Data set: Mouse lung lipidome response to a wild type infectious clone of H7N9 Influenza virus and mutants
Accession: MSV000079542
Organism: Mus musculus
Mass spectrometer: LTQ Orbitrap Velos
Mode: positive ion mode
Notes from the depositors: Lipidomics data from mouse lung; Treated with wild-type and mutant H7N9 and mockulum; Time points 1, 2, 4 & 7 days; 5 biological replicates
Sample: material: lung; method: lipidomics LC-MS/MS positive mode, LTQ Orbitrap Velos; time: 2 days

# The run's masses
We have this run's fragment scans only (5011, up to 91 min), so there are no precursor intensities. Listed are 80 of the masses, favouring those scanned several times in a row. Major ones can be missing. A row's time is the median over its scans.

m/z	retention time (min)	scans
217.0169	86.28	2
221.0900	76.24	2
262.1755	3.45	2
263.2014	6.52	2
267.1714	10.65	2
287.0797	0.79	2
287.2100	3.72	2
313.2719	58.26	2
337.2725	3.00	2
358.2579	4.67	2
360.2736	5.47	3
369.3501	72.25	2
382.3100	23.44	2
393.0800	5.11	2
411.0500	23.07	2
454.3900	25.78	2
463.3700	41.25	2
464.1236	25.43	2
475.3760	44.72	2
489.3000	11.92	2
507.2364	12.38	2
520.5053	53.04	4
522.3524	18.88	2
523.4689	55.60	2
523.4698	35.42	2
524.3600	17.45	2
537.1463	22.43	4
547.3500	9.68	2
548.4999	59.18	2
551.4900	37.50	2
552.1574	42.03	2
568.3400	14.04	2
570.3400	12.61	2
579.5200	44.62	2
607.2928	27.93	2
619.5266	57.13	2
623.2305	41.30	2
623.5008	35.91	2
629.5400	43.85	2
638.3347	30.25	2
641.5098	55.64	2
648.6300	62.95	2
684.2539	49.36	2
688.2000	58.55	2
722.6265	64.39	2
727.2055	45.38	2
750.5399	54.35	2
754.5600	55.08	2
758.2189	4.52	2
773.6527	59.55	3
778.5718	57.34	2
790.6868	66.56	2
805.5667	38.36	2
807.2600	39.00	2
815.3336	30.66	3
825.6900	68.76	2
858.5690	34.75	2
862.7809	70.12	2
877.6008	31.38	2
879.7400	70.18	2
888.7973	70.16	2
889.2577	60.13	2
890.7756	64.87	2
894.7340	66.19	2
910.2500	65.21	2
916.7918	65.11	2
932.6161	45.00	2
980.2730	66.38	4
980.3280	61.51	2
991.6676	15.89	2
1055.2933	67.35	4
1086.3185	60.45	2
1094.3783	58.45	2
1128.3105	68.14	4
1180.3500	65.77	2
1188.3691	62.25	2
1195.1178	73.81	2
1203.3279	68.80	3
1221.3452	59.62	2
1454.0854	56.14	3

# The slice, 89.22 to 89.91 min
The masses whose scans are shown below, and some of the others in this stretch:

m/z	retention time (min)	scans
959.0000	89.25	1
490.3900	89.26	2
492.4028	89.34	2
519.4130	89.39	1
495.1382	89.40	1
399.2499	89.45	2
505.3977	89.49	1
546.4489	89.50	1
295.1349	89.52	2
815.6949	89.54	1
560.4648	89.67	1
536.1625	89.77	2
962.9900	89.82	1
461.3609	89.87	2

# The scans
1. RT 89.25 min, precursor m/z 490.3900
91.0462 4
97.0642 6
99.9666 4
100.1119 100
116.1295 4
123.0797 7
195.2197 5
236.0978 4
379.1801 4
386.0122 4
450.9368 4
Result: Small ions: 100.1119 C6H14N+. Candidate ion formulas, none certain: C27H56NO4S+, score 0.41.

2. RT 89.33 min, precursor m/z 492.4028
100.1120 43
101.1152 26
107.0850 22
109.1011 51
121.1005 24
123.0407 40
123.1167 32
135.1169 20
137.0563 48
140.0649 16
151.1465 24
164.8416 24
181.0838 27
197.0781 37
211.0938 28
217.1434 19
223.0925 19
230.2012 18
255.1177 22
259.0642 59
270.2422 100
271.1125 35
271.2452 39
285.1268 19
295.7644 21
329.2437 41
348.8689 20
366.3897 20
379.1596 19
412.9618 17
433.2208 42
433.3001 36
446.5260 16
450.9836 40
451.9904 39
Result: Ion formula probably C30H54NO4+. Some main peaks are unassigned, so the spectrum may be mixed.

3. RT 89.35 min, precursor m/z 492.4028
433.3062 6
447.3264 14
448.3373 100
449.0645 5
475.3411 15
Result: Ion formula probably C30H54NO4+. A better scan would help confirm this. Some main peaks are unassigned, so the spectrum may be mixed.

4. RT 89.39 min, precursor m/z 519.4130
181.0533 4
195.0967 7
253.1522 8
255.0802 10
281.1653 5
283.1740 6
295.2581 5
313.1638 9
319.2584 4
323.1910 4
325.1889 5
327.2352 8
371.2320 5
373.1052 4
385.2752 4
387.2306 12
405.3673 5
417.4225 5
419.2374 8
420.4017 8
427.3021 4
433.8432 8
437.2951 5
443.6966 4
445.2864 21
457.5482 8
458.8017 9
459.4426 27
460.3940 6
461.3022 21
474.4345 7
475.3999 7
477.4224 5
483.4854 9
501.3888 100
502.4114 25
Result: Ion formula probably C31H55N2O4+. A better scan would help confirm this. Some main peaks are unassigned, so the spectrum may be mixed.

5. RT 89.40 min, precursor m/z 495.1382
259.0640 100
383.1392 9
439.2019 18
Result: Candidate ion formulas, none certain: C20H28N2NaO9S+, score 0.17.

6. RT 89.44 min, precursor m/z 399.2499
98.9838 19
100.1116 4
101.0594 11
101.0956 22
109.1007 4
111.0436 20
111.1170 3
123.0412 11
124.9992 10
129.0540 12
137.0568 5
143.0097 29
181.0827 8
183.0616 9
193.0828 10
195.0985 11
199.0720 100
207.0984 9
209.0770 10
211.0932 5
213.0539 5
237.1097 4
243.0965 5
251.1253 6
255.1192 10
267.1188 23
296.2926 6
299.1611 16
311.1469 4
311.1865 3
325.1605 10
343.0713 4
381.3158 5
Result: [M+H]+ of C18H39O7P; probably Tri(butoxyethyl)phosphate, CCCCOCCOP(=O)(OCCOCCCC)OCCOCCCC or a near isomer. (p = 0.84). Class: Organic phosphoric acids and derivatives.
Annotated peaks:
  299.1611 C12H28O6P+
  199.0720 C6H16O5P+
  143.0097 C2H8O5P+
  129.0540 C6H9O3+
  124.9992 C2H6O4P+
  111.0436 C6H7O2+
  109.1007 C8H13+
  101.0956 C6H13O+
  101.0594 C5H9O2+
  98.9838 H4O4P+
Structure candidates for C18H39O7P [M+H]+, most likely first:
  Tri(butoxyethyl)phosphate, CCCCOCCOP(=O)(OCCOCCCC)OCCOCCCC 40%
  other 60%

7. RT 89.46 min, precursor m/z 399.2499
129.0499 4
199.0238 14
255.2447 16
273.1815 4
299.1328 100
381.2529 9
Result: Ion formula C18H40O7P+; adduct and structure open. A better scan would help confirm this. Some main peaks are unassigned, so the spectrum may be mixed.

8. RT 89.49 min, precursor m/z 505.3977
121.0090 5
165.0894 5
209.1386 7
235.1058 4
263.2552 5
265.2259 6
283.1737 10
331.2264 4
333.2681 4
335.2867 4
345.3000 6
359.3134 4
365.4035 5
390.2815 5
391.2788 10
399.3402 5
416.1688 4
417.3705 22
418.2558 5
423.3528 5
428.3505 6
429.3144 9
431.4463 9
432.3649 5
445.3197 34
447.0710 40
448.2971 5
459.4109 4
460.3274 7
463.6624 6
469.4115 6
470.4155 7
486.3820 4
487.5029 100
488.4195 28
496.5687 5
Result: Ion formula probably C30H53N2O4+. A better scan would help confirm this. Some main peaks are unassigned, so the spectrum may be mixed.

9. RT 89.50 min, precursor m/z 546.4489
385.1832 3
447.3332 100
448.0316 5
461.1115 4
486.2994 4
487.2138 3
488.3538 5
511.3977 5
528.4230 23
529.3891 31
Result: Ion formula probably C34H60NO4+. A better scan would help confirm this. (p = 0.70).
Annotated peaks:
  447.3332 C27H45NO4+•

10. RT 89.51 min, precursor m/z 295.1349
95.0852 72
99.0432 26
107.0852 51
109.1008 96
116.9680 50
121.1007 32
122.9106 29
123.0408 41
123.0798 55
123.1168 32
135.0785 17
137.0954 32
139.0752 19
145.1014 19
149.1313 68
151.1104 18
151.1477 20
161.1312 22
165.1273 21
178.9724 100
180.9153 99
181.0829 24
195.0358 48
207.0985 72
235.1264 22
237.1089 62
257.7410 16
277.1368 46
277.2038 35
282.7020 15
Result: Reads as siloxane background ion. A better scan would help confirm this. (p = 0.93)

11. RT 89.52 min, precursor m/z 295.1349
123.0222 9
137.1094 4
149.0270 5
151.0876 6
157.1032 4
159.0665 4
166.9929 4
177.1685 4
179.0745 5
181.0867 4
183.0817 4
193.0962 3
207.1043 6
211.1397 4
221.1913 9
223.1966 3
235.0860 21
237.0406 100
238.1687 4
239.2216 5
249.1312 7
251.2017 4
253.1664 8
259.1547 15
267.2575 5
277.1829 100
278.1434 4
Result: Reads as siloxane background ion. A better scan would help confirm this. (p = 0.93)

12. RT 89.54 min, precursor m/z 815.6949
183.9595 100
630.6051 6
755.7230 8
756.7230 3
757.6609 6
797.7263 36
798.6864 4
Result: Ion formula probably C47H96N2O6P+. Some main peaks are unassigned, so the spectrum may be mixed.

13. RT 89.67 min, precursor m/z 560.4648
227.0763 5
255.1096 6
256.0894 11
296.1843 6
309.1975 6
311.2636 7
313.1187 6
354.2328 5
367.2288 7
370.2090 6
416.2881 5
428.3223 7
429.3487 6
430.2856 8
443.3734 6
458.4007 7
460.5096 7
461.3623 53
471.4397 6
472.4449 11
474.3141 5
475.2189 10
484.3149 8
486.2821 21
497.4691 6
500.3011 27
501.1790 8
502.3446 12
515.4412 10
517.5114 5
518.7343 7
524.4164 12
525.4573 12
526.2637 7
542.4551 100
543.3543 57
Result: Ion formula probably C35H62NO4+.

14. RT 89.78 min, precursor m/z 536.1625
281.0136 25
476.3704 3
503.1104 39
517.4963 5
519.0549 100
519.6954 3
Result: Reads as siloxane background ion. A better scan would help confirm this. (p = 0.93)

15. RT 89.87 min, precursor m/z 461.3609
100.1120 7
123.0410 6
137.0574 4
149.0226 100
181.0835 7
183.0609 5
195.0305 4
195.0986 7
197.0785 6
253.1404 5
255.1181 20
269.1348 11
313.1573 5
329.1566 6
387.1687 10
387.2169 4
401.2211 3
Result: C29H49O4+; most likely C29H48O4 as [M+H]+. No structure assigned. (p = 0.86). Class: Benzene and substituted derivatives. A better scan would help confirm this.
Annotated peaks:
  149.0226 C8H5O3+
Structure candidates for C29H48O4 [M+H]+, most likely first:
  1-O-decyl 2-O-undecyl benzene-1,2-dicarboxylate, CCCCCCCCCCCOC(=O)c1ccccc1C(=O)OCCCCCCCCCC 13%
  2-henicosoxycarbonylbenzoic acid, CCCCCCCCCCCCCCCCCCCCCOC(=O)c1ccccc1C(=O)O 8%
  other 79%

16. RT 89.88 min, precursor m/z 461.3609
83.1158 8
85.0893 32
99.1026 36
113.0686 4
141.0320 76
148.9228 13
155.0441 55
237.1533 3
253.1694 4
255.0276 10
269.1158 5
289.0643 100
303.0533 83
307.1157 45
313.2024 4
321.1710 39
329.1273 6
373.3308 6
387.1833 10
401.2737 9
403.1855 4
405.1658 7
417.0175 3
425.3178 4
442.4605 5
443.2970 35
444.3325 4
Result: Ion formula C29H49O4+; adduct and structure open. A better scan would help confirm this. Some main peaks are unassigned, so the spectrum may be mixed.

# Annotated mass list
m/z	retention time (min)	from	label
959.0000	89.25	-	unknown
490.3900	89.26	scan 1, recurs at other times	unknown (perhaps background, or a peak's tail)
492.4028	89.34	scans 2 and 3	tentatively C30H54NO4+ (the spectrum may be mixed)
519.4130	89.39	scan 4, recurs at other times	tentatively C31H55N2O4+ (the spectrum may be mixed) (perhaps background, or a peak's tail)
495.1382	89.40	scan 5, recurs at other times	unknown (perhaps background, or a peak's tail)
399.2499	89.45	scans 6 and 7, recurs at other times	likely Tri(butoxyethyl)phosphate or an isomer, C18H39O7P [M+H]+, usually a lab contaminant (perhaps background, or a peak's tail)
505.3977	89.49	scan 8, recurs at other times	tentatively C30H53N2O4+ (the spectrum may be mixed) (perhaps background, or a peak's tail)
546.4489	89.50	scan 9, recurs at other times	tentatively C34H60NO4+ (perhaps background, or a peak's tail)
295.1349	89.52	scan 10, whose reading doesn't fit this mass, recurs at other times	unknown (perhaps background, or a peak's tail)
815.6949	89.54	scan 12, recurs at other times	tentatively C47H96N2O6P+ (the spectrum may be mixed) (perhaps background, or a peak's tail)
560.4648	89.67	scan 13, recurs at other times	tentatively C35H62NO4+ (perhaps background, or a peak's tail)
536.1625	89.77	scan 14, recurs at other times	probably a siloxane background ion (perhaps background, or a peak's tail)
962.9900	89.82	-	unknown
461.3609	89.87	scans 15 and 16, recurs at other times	probably C29H48O4 [M+H]+ (perhaps background, or a peak's tail)